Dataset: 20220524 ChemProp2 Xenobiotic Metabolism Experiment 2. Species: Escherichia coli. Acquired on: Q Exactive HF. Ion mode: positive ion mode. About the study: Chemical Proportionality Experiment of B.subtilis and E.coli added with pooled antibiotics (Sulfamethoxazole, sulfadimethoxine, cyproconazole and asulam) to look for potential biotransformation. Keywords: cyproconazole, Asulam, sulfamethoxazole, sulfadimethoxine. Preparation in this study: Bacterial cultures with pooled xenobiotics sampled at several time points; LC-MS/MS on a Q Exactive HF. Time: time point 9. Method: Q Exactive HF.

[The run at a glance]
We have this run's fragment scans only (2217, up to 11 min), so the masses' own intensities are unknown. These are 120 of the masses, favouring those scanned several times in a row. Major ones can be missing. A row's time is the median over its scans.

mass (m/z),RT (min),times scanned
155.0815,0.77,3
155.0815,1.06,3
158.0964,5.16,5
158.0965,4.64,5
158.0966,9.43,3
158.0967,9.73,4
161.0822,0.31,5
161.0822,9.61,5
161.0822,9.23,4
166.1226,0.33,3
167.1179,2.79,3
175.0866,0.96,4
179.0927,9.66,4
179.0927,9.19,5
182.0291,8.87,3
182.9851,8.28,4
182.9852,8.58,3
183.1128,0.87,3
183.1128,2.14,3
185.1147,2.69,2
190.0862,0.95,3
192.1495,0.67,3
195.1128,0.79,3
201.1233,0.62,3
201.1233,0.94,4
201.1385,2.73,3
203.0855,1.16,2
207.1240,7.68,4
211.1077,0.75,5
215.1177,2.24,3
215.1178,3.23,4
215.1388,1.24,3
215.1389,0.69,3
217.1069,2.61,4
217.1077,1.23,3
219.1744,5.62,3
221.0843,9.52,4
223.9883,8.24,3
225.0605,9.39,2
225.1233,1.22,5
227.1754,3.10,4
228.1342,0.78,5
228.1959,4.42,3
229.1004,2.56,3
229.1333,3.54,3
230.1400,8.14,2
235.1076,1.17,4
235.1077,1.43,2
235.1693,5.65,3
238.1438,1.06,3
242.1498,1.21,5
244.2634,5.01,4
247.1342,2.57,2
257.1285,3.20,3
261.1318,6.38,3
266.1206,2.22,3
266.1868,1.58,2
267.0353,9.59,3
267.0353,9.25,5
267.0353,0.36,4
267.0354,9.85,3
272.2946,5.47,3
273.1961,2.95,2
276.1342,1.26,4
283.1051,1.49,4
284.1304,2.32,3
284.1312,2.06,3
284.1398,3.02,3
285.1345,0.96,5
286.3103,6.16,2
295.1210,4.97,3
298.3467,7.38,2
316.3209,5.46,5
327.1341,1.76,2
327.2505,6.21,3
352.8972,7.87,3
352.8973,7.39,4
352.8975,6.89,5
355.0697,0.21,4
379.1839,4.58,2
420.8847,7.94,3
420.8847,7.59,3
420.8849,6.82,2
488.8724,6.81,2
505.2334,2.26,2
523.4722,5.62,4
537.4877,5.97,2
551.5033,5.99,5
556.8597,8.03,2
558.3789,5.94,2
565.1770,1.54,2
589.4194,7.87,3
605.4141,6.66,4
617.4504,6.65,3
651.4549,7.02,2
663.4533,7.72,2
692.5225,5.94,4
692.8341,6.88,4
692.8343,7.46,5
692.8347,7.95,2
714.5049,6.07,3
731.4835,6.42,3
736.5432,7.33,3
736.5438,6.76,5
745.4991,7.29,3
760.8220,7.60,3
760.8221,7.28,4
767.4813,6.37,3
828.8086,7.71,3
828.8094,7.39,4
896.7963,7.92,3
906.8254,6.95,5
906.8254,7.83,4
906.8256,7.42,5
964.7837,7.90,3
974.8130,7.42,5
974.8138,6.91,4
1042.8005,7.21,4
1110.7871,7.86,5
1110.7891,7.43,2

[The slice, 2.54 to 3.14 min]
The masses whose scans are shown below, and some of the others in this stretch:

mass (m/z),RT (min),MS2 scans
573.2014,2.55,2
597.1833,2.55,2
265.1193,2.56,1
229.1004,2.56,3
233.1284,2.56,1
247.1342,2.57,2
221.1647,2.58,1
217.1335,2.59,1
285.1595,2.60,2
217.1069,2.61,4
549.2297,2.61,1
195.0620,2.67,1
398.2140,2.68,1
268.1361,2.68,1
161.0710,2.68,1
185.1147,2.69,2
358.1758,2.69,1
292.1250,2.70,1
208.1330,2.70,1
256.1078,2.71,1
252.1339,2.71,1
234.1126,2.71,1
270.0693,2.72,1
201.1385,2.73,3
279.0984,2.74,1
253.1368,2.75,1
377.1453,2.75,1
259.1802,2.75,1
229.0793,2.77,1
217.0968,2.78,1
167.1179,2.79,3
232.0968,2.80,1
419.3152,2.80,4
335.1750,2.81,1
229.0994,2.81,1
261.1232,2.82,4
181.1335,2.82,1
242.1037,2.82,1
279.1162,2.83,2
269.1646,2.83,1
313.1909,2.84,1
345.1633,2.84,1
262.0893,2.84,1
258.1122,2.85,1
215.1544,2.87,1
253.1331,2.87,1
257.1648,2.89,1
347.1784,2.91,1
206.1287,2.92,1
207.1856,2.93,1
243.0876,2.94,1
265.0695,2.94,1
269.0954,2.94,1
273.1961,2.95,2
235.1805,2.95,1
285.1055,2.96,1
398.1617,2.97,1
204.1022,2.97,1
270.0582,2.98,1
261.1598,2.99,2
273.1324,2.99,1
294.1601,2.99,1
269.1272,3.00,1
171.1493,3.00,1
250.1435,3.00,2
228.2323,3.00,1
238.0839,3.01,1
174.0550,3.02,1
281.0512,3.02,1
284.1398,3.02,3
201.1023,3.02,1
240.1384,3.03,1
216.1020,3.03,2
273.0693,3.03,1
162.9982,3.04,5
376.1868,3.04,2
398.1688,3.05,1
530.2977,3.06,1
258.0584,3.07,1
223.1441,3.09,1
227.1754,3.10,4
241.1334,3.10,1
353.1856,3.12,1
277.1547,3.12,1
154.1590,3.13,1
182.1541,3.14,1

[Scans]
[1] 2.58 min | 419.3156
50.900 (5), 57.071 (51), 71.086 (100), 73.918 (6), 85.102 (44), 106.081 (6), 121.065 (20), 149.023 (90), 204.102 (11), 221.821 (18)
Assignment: Ion C26H43O4+, likely [M+H]+ of C26H42O4; structure open. Class: Benzene and substituted derivatives.
Peaks:
  57.071: C4H9+
  71.086: C5H11+
  85.102: C6H13+
  121.065: C8H9O+
  149.023: C8H5O3+

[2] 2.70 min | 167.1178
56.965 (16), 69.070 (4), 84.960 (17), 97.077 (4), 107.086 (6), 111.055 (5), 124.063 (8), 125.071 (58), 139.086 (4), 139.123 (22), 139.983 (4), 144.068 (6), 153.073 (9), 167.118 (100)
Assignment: Ion C9H15N2O+, likely [M+H]+ of C9H14N2O; structure open.
Peaks:
  69.070: C5H9+
  97.077: C5H9N2+
  107.086: C8H11+
  111.055: C5H7N2O+
  124.063: C6H8N2O+•
  125.071: C6H9N2O+
  139.086: C7H11N2O+
  139.123: C8H15N2+
  167.118: C9H15N2O+ precursor
Ranked candidates for C9H14N2O [M+H]+:
  3-Isobutyl-2-methoxypyrazine, COc1nccnc1CC(C)C (0.25)
  not listed (0.75)

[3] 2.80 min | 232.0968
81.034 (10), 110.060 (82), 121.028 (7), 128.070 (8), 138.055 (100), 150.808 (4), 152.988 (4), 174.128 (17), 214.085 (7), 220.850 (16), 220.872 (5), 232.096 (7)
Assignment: Ion C13H14NO3+, likely [M+H]+ of C13H13NO3; structure open.
Peaks:
  81.034: C5H5O+
  110.060: C6H8NO+
  121.028: C7H5O2+
  128.070: C6H10NO2+
  138.055: C7H8NO2+
  232.096: C13H14NO3+ precursor
Ranked candidates for C13H13NO3 [M+H]+:
  C#CCCC(=O)NCC(=O)Oc1ccccc1 (in silico) (0.13)
  O=C1NCCC=C1CC(=O)c1ccc(O)cc1 (0.12)
  not listed (0.75)

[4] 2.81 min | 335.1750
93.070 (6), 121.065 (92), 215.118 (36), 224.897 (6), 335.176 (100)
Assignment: Ion C21H23N2O2+, likely [M+H]+ of C21H22N2O2; structure open.
Peaks:
  93.070: C7H9+
  121.065: C8H9O+
  215.118: C13H15N2O+
  335.176: C21H23N2O2+ precursor
Ranked candidates for C21H22N2O2 [M+H]+:
  Cc1ccc(O)c(CN(Cc2cc(C)ccc2O)c2ccccn2)c1 (0.14)
  not listed (0.86)

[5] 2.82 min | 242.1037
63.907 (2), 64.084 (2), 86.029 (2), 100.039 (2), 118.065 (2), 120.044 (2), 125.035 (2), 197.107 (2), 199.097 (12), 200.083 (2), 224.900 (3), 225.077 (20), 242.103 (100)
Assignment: Ion C12H12N5O+, likely [M+H]+ of C12H11N5O; structure open.
Peaks:
  118.065: C8H8N+
  120.044: C7H6NO+
  199.097: C11H11N4+
  200.083: C11H10N3O+
  225.077: C12H9N4O+
  242.103: C12H12N5O+ precursor
Ranked candidates for C12H11N5O [M+H]+:
  Peldesine, Nc1nc(=O)c2[nH]cc(Cc3cccnc3)c2[nH]1 (0.22)
  not listed (0.78)

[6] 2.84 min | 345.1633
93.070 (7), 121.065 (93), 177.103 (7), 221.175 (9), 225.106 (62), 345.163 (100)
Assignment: Ion formula C19H25N2O2S+; adduct and structure open.
Peaks:
  93.070: C7H9+
  121.065: C8H9O+
  177.103: C10H13N2O+
  225.106: C11H17N2OS+
  345.163: C19H25N2O2S+ precursor

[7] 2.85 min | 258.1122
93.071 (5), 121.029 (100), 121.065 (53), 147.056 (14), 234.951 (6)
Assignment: Ion formula C15H16NO3+; adduct and structure open. A better scan would help confirm this.
Peaks:
  93.071: C7H9+
  121.029: C7H5O2+
  121.065: C8H9O+

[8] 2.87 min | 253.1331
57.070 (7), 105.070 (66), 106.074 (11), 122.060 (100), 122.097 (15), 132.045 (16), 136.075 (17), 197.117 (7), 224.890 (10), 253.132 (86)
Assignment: Candidate ion formulas, none certain: C16H17N2O+ 0.77. Top candidate: [M+H]+ of C16H16N2O. Under C16H17N2O+: fragments: 136.075 C8H10NO+, 132.045 C8H6NO+, 122.097 C8H12N+, 122.060 C7H8NO+, 105.070 C8H9+, 57.070 C4H9+. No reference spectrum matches.

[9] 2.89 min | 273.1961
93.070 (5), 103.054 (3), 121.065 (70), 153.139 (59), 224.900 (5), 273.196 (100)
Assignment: Ion formula C17H25N2O+; adduct and structure open.
Peaks:
  93.070: C7H9+
  103.054: C8H7+
  121.065: C8H9O+
  153.139: C9H17N2+
  273.196: C17H25N2O+ precursor

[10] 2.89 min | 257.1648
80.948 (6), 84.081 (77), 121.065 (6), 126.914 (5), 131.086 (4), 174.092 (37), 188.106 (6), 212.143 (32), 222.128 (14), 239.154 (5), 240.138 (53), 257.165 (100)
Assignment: Ion formula C16H21N2O+; adduct and structure open.
Peaks:
  84.081: C5H10N+
  121.065: C8H9O+
  131.086: C10H11+
  174.092: C11H12NO+
  188.106: C12H14NO+
  212.143: C15H18N+
  222.128: C16H16N+
  239.154: C16H19N2+
  240.138: C16H18NO+
  257.165: C16H21N2O+ precursor

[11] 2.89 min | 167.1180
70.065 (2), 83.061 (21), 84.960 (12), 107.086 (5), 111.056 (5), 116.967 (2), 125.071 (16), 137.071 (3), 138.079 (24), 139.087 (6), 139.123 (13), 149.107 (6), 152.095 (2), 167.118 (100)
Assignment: Ion C9H15N2O+, likely [M+H]+ of C9H14N2O; structure open.
Peaks:
  70.065: C4H8N+
  83.061: C4H7N2+
  107.086: C8H11+
  111.056: C5H7N2O+
  125.071: C6H9N2O+
  137.071: C7H9N2O+
  138.079: C7H10N2O+•
  139.087: C7H11N2O+
  139.123: C8H15N2+
  149.107: C9H13N2+
  167.118: C9H15N2O+ precursor
Ranked candidates for C9H14N2O [M+H]+:
  CCC(C)c1nccnc1OC (0.25)
  CCC(C)c1cnc(C)c(O)n1 (in silico) (0.03)
  CCC(C)c1ncc(C)[nH]c1=O (in silico) (0.03)
  not listed (0.69)

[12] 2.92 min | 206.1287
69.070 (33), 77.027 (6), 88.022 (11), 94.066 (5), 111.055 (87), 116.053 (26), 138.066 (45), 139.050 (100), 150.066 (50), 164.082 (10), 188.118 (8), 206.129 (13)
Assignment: Ion C11H16N3O+, likely [M+H]+ of C11H15N3O; structure open.
Peaks:
  69.070: C5H9+
  94.066: C6H8N+
  111.055: C5H7N2O+
  138.066: C6H8N3O+
  150.066: C7H8N3O+
  164.082: C8H10N3O+
  188.118: C11H14N3+
  206.129: C11H16N3O+ precursor
Ranked candidates for C11H15N3O [M+H]+:
  5-methyl-N-[(E)-pent-3-enyl]pyrazine-2-carboxamide, CC=CCCNC(=O)c1cnc(C)cn1 (0.24)
  N-(1-cyclopropylethyl)-5-methylpyrazine-2-carboxamide, Cc1cnc(C(=O)NC(C)C2CC2)cn1 (0.04)
  not listed (0.72)

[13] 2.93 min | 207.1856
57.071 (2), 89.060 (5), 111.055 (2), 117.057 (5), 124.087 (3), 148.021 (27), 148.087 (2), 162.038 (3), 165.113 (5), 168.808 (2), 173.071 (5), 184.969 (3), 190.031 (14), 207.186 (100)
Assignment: No confident formula. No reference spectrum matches.

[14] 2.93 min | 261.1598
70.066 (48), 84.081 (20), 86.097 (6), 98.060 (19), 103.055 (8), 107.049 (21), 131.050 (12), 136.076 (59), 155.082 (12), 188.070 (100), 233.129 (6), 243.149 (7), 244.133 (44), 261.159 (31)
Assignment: Ion formula C15H21N2O2+; adduct and structure open.
Peaks:
  70.066: C4H8N+
  84.081: C5H10N+
  86.097: C5H12N+
  98.060: C5H8NO+
  103.055: C8H7+
  107.049: C7H7O+
  131.050: C9H7O+
  136.076: C8H10NO+
  155.082: C7H11N2O2+
  188.070: C11H10NO2+
  233.129: C13H17N2O2+
  243.149: C15H19N2O+
  244.133: C15H18NO2+
  261.159: C15H21N2O2+ precursor

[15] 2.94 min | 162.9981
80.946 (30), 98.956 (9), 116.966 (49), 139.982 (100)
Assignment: Likely inorganic or metal-containing ion.

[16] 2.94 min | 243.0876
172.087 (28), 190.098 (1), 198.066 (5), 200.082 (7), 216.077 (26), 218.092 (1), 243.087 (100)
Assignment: Neutral formula C12H10N4O2 ([M+H]+); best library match lumichrome, SMILES Cc1cc2nc3nc(O)nc(O)c3nc2cc1C. Class: Pteridines and derivatives.
Peaks:
  172.087: C10H10N3+
  198.066: C11H8N3O+
  200.082: C11H10N3O+
  216.077: C11H10N3O2+
  243.087: C12H11N4O2+ precursor

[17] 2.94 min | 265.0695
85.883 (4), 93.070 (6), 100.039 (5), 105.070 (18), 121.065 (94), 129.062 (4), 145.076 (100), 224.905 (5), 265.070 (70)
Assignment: Appears at about the same time as scan 16, and the two masses fit one molecule, C12H10N4O2, as [M+H]+ there and [M+Na]+ here. Likely lumichrome, Cc1cc2nc3[nH]c(=O)[nH]c(=O)c3nc2cc1C (C12H10N4O2, [M+Na]+). Class: Pteridines and derivatives. This ion alone may not settle the call.
Peaks:
  100.039: C4H6NO2+
  105.070: C8H9+
  121.065: C8H9O+
  145.076: C9H9N2+
  265.070: C12H10N4NaO2+ precursor

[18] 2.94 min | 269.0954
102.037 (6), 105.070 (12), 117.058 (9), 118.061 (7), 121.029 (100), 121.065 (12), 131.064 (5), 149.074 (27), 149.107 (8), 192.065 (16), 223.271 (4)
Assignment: Ion C12H17N2O3S+, likely [M+H]+ of C12H16N2O3S; structure open.
Peaks:
  102.037: C4H8NS+
  105.070: C8H9+
  121.029: C7H5O2+
  121.065: C8H9O+
  131.064: C5H11N2S+
  149.074: C5H13N2OS+
  149.107: C9H13N2+
  192.065: C10H10NO3+
Ranked candidates for C12H16N2O3S [M+H]+:
  O=C(CCNC(=O)c1ccc(O)cc1)NCCS (in silico) (0.21)
  not listed (0.79)

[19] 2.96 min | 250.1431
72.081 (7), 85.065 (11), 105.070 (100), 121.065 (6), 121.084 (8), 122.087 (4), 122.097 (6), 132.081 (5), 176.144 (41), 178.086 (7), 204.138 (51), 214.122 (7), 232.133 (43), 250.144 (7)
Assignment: Ion formula C14H20NO3+; adduct and structure open.
Peaks:
  72.081: C4H10N+
  85.065: C5H9O+
  105.070: C8H9+
  121.065: C8H9O+
  122.097: C8H12N+
  132.081: C9H10N+
  176.144: C12H18N+
  178.086: C10H12NO2+
  204.138: C13H18NO+
  232.133: C14H18NO2+
  250.144: C14H20NO3+ precursor

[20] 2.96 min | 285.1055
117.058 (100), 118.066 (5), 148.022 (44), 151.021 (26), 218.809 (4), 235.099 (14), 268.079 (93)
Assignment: Ion C16H17N2OS+, likely [M+H]+ of C16H16N2OS; structure open.
Peaks:
  117.058: C8H7N+•
  118.066: C8H8N+
  148.022: C8H6NS+
  151.021: C8H7OS+
  235.099: C16H13NO+•
  268.079: C16H14NOS+

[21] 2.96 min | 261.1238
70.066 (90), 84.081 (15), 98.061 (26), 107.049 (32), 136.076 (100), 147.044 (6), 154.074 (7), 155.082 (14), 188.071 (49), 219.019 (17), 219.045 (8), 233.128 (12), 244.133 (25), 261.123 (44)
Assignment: Tentative: cyclo(tyrosyl-prolyl) (C14H16N2O3, [M+H]+), O=C1C(Cc2ccc(O)cc2)N=C(O)C2CCCN12, or a close isomer. Belongs to Carboxylic acids and derivatives.
Peaks:
  70.066: C4H8N+
  98.061: C5H8NO+
  107.049: C7H7O+
  136.076: C8H10NO+
  147.044: C9H7O2+
  155.082: C7H11N2O2+
  233.128: C13H17N2O2+
  261.123: C14H17N2O3+ precursor

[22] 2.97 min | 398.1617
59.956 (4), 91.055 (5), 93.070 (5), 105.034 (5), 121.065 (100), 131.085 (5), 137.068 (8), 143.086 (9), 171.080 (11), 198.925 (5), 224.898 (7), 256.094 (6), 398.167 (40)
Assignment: Small ions: 143.086 C11H11+, 131.085 C10H11+, 121.065 C8H9O+, 93.070 C7H9+. No confident formula. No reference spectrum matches.

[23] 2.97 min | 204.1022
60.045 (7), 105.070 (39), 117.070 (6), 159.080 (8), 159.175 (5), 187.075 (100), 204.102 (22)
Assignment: Ion formula C12H14NO2+; adduct and structure open.
Peaks:
  60.045: C2H6NO+
  105.070: C8H9+
  117.070: C9H9+
  159.080: C11H11O+
  187.075: C12H11O2+
  204.102: C12H14NO2+ precursor

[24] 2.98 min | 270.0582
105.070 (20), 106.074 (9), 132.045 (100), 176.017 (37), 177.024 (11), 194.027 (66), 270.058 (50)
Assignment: Ion C15H12NO2S+, likely [M+H]+ of C15H11NO2S; structure open.
Peaks:
  132.045: C8H6NO+
  176.017: C9H6NOS+
  177.024: C9H7NOS+•
  194.027: C9H8NO2S+
  270.058: C15H12NO2S+ precursor
Ranked candidates for C15H11NO2S [M+H]+:
  1-(4-hydroxyphenyl)sulfanylisoquinolin-7-ol, Oc1ccc(Sc2nccc3ccc(O)cc23)cc1 (0.15)
  not listed (0.85)

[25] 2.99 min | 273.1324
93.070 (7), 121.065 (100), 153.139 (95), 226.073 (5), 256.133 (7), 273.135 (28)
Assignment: Small ions: 153.139 C9H17N2+, 121.065 C8H9O+, 93.070 C7H9+. No confident formula. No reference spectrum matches.

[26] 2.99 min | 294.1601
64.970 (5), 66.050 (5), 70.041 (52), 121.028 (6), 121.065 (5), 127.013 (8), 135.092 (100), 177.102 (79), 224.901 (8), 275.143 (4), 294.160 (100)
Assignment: Ion C18H20N3O+, likely [M+H]+ of C18H19N3O; structure open.
Peaks:
  121.065: C8H9O+
  135.092: C8H11N2+
  177.102: C10H13N2O+
  294.160: C18H20N3O+ precursor

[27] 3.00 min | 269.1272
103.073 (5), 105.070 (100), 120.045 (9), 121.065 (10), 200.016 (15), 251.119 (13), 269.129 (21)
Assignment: Ion C16H17N2O2+, likely [M+H]+ of C16H16N2O2; structure open.
Peaks:
  105.070: C8H9+
  120.045: C7H6NO+
  121.065: C8H9O+
  251.119: C16H15N2O+
  269.129: C16H17N2O2+ precursor

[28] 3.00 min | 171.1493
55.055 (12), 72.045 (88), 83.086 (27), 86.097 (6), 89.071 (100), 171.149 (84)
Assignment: Ion C9H19N2O+, likely [M+H]+ of C9H18N2O; structure open.
Peaks:
  55.055: C4H7+
  72.045: C3H6NO+
  83.086: C6H11+
  86.097: C5H12N+
  89.071: C3H9N2O+
  171.149: C9H19N2O+ precursor
Ranked candidates for C9H18N2O [M+H]+:
  3-Cyclohexyl-1,1-dimethylurea, CN(C)C(=O)NC1CCCCC1 (0.38)
  not listed (0.62)

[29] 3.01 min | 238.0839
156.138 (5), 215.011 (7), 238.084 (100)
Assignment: Ion formula C13H13NNaO2+; adduct and structure open. This ion alone may not settle the call.

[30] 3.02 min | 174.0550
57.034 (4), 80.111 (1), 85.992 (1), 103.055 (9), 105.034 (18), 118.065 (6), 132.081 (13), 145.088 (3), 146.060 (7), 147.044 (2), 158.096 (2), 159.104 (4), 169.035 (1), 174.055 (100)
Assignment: Best ion formula, uncertain: C10H8NO2+.
Peaks:
  103.055: C8H7+
  105.034: C7H5O+
  118.065: C8H8N+
  146.060: C9H8NO+
  147.044: C9H7O2+
  174.055: C10H8NO2+ precursor

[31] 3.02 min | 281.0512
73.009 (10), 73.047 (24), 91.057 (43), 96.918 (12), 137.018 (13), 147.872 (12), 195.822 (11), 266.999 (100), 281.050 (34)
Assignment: Likely siloxane background ion.

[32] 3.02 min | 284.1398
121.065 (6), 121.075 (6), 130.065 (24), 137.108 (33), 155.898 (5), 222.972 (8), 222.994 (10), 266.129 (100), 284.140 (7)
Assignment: Ion formula C16H18N3O2+; adduct and structure open.
Peaks:
  121.065: C8H9O+
  121.075: C7H9N2+
  130.065: C9H8N+
  137.108: C8H13N2+
  266.129: C16H16N3O+
  284.140: C16H18N3O2+ precursor
Ranked candidates for C16H17N3O2 [M+H]+:
  cyclo(L-Trp-L-Pro), O=C1NC(Cc2c[nH]c3ccccc23)C(=O)N2CCCC12 (0.48)
  Cc1nc(C)c(CC2(O)C(=O)Nc3ccccc32)nc1C (in silico) (0.03)
  not listed (0.49)

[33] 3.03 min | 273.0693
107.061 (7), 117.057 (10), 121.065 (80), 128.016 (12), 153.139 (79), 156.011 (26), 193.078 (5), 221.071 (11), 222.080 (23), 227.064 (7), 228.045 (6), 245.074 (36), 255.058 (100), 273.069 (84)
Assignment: Best ion formula, uncertain: C14H13N2O2S+.
Peaks:
  107.061: C6H7N2+
  121.065: C8H9O+
  128.016: C5H6NOS+
  156.011: C6H6NO2S+
  221.071: C14H9N2O+
  222.080: C14H10N2O+•
  227.064: C13H11N2S+
  245.074: C13H13N2OS+
  255.058: C14H11N2OS+
  273.069: C14H13N2O2S+ precursor

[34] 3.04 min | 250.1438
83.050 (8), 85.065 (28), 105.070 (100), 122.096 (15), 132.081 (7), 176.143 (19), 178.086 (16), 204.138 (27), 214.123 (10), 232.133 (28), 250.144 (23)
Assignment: Ion formula C14H20NO3+; adduct and structure open.
Peaks:
  83.050: C5H7O+
  85.065: C5H9O+
  105.070: C8H9+
  122.096: C8H12N+
  132.081: C9H10N+
  176.143: C12H18N+
  178.086: C10H12NO2+
  204.138: C13H18NO+
  214.123: C14H16NO+
  232.133: C14H18NO2+
  250.144: C14H20NO3+ precursor

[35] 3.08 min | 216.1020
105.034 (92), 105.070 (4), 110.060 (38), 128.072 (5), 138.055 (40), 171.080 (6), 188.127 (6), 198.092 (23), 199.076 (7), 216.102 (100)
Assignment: Ion C13H14NO2+, likely [M+H]+ of C13H13NO2; structure open.
Peaks:
  105.034: C7H5O+
  105.070: C8H9+
  110.060: C6H8NO+
  128.072: C6H10NO2+
  138.055: C7H8NO2+
  171.080: C12H11O+
  198.092: C13H12NO+
  199.076: C13H11O2+
  216.102: C13H14NO2+ precursor
Ranked candidates for C13H13NO2 [M+H]+:
  5-phenacyl-2,3-dihydro-1H-pyridin-6-one, O=C1NCCC=C1CC(=O)c1ccccc1 (0.50)
  3-benzoyl-1-ethenylpyrrolidin-2-one, C=CN1CCC(C(=O)c2ccccc2)C1=O (0.06)
  not listed (0.44)

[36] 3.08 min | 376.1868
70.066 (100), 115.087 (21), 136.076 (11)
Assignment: Ion C19H26N3O5+, likely [M+H]+ of C19H25N3O5; structure open. Class: Carboxylic acids and derivatives.
Peaks:
  70.066: C4H8N+
  115.087: C5H11N2O+
  136.076: C8H10NO+
Ranked candidates for C19H25N3O5 [M+H]+:
  CC(C)C(=O)C(=O)NC(Cc1ccc(O)cc1)C(=O)N1CCCC1C(N)=O (in silico) (0.14)
  not listed (0.86)

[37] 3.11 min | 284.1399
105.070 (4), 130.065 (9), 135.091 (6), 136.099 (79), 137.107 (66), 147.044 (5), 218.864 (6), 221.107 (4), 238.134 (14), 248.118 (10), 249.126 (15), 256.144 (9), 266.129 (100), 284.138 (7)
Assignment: Ion C16H18N3O2+, likely [M+H]+ of C16H17N3O2; structure open.
Peaks:
  105.070: C8H9+
  130.065: C9H8N+
  135.091: C8H11N2+
  136.099: C8H12N2+•
  137.107: C8H13N2+
  147.044: C9H7O2+
  221.107: C15H13N2+
  238.134: C15H16N3+
  248.118: C16H14N3+
  249.126: C16H15N3+•
  256.144: C15H18N3O+
  266.129: C16H16N3O+
  284.138: C16H18N3O2+ precursor
Ranked candidates for C16H17N3O2 [M+H]+:
  Cc1nc(C)c(CC2(O)C(=O)Nc3ccccc32)nc1C (in silico) (0.19)
  not listed (0.81)

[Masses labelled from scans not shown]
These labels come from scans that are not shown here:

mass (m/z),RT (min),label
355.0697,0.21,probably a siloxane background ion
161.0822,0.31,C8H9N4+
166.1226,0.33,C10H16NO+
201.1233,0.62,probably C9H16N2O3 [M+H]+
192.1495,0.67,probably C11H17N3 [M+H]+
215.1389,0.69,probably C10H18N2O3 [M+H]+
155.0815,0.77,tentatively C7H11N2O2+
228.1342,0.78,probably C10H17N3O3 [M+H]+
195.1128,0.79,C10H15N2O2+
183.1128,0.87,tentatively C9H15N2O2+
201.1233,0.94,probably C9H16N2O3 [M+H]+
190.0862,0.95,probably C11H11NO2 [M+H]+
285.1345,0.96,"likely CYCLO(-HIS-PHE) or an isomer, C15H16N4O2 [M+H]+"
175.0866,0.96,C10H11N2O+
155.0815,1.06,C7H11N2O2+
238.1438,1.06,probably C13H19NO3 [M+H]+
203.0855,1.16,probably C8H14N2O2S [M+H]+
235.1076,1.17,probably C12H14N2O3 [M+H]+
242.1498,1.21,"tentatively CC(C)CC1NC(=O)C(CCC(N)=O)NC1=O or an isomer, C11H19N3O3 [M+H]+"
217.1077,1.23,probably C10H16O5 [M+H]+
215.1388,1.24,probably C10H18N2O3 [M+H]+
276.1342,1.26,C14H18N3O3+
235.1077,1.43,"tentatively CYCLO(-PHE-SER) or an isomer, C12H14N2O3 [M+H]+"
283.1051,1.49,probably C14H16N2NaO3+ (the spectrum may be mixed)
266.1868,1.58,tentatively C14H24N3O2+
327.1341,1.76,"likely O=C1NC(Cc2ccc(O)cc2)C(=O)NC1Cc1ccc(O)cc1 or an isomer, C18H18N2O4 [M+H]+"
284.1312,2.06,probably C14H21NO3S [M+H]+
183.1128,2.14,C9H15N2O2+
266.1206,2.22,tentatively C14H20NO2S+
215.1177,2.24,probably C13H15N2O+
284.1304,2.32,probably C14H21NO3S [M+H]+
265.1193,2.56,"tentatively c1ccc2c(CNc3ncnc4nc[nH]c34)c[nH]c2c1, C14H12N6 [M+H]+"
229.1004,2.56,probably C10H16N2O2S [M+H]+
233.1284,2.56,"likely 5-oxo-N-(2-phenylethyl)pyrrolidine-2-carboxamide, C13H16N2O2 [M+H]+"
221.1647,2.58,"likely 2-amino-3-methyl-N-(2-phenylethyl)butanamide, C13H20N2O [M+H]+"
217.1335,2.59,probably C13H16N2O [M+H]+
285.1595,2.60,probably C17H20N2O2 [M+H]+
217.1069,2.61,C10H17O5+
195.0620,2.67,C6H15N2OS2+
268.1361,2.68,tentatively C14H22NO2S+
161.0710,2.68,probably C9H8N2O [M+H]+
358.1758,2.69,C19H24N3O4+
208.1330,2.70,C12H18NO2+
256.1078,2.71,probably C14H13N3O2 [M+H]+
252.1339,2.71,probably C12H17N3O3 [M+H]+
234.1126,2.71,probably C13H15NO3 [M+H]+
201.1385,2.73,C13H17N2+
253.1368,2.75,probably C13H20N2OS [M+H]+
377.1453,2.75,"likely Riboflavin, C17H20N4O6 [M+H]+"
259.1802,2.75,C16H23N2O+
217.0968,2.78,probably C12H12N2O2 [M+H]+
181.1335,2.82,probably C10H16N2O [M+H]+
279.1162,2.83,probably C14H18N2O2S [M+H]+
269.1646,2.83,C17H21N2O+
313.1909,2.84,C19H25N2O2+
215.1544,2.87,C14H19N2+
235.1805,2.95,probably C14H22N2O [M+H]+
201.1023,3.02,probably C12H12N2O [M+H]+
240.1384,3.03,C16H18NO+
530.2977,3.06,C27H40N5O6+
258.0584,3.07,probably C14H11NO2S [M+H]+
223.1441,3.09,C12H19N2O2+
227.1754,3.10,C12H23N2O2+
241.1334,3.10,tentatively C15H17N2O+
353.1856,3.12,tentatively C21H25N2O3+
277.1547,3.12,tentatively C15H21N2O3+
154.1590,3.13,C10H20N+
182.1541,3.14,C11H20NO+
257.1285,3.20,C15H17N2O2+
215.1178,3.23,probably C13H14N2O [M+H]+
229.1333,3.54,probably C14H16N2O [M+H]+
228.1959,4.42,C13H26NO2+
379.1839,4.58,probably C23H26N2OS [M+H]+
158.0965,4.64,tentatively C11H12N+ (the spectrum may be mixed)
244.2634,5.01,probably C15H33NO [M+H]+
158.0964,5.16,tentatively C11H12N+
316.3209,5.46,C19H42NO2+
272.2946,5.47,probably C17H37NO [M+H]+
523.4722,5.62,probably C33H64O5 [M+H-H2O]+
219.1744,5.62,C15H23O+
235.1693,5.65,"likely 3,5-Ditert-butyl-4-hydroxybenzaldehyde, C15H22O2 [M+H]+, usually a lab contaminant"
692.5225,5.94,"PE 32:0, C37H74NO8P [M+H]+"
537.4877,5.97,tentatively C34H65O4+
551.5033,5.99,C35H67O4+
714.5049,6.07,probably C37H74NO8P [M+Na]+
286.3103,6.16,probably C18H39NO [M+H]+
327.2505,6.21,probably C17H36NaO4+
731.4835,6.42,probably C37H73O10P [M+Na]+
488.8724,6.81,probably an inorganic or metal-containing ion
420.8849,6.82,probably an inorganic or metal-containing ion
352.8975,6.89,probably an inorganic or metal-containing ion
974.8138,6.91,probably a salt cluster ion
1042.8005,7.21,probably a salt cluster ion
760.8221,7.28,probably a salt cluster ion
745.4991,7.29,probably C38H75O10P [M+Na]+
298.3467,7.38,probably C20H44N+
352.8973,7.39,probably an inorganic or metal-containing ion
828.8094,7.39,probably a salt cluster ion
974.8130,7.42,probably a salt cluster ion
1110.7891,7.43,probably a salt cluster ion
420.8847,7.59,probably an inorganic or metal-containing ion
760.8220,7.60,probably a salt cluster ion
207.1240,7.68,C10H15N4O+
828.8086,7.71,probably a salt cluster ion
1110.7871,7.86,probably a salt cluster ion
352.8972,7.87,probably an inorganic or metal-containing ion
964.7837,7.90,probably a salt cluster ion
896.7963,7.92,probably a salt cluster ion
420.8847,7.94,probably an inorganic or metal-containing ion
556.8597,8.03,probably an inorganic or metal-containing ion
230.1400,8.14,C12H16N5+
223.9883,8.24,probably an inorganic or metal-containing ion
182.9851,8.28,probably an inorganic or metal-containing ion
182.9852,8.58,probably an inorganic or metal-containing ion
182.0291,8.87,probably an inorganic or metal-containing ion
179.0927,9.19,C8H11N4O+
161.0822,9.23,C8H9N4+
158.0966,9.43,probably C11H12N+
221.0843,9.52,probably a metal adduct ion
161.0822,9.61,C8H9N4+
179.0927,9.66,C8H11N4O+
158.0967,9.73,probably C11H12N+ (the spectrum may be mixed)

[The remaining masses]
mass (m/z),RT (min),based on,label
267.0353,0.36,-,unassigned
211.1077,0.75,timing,probably [M+H-NH3]+ of the molecule that gives 228.1342 (C10H17N3O3)
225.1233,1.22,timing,probably [M+H-NH3]+ of the molecule that gives 242.1498 (tentatively CC(C)CC1NC(=O)C(CCC(N)=O)NC1=O or an isomer)
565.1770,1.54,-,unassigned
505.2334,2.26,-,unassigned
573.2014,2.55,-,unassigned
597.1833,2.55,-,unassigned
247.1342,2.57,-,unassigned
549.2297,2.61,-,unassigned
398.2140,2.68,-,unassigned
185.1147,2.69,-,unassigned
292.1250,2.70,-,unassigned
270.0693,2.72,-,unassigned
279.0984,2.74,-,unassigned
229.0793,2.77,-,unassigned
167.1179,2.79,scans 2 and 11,probably C9H14N2O [M+H]+
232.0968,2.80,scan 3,probably C13H13NO3 [M+H]+
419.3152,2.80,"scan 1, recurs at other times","probably C26H42O4 [M+H]+ (perhaps background, or a peak's tail)"
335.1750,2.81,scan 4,probably C21H22N2O2 [M+H]+
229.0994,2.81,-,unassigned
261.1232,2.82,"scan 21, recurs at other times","tentatively cyclo(tyrosyl-prolyl) or an isomer, C14H16N2O3 [M+H]+ (perhaps background, or a peak's tail)"
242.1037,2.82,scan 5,probably C12H11N5O [M+H]+
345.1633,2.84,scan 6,C19H25N2O2S+
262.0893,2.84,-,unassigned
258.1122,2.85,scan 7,probably C15H16NO3+
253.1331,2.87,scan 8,unassigned
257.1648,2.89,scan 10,C16H21N2O+
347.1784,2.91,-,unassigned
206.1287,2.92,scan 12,probably C11H15N3O [M+H]+
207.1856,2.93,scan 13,unassigned
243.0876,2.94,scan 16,"putatively lumichrome, C12H10N4O2 [M+H]+"
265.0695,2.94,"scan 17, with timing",probably [M+Na]+ of the molecule that gives 243.0876 (putatively lumichrome)
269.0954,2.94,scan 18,probably C12H16N2O3S [M+H]+
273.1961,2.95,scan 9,C17H25N2O+
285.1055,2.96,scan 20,probably C16H16N2OS [M+H]+
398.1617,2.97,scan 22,unassigned
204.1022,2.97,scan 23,C12H14NO2+
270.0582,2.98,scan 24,probably C15H11NO2S [M+H]+
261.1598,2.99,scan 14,C15H21N2O2+
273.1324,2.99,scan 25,unassigned
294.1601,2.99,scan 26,probably C18H19N3O [M+H]+
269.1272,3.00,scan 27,probably C16H16N2O2 [M+H]+
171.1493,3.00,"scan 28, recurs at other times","probably C9H18N2O [M+H]+ (perhaps background, or a peak's tail)"
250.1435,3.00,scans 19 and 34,C14H20NO3+
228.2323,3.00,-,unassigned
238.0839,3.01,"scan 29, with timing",probably [M+Na]+ of the molecule that gives 216.1020 (C13H13NO2)
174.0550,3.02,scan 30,tentatively C10H8NO2+
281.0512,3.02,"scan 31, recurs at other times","probably a siloxane background ion (perhaps background, or a peak's tail)"
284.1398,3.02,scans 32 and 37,probably C16H17N3O2 [M+H]+
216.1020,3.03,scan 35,probably C13H13NO2 [M+H]+
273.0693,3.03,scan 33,tentatively C14H13N2O2S+
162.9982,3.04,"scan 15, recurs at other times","probably an inorganic or metal-containing ion (perhaps background, or a peak's tail)"
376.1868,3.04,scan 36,probably C19H25N3O5 [M+H]+
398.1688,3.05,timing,probably [M+Na]+ of the molecule that gives 376.1868 (C19H25N3O5)
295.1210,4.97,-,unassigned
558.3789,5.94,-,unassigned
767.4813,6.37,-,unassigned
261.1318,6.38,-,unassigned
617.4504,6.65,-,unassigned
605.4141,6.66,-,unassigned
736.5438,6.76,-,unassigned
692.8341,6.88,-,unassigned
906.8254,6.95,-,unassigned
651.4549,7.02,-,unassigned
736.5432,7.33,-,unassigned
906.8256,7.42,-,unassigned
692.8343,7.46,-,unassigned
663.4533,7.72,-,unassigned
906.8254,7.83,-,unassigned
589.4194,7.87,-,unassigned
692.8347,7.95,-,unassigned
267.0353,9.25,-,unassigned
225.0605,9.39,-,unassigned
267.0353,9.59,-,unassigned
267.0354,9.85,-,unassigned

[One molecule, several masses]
- At 0.78 min, 2 masses probably come from one molecule, C10H17N3O3: 228.1342 [M+H]+ and 211.1077 [M+H-NH3]+.
- At 1.21 min, 2 masses probably come from one molecule, tentatively CC(C)CC1NC(=O)C(CCC(N)=O)NC1=O or an isomer (C11H19N3O3): 242.1498 [M+H]+ and 225.1233 [M+H-NH3]+.
- At 2.94 min, 2 masses probably come from one molecule, putatively lumichrome (C12H10N4O2): 243.0876 [M+H]+ and 265.0695 [M+Na]+.
- At 3.03 min, 2 masses probably come from one molecule, C13H13NO2: 216.1020 [M+H]+ and 238.0839 [M+Na]+.
- At 3.04 min, 2 masses probably come from one molecule, C19H25N3O5: 376.1868 [M+H]+ and 398.1688 [M+Na]+.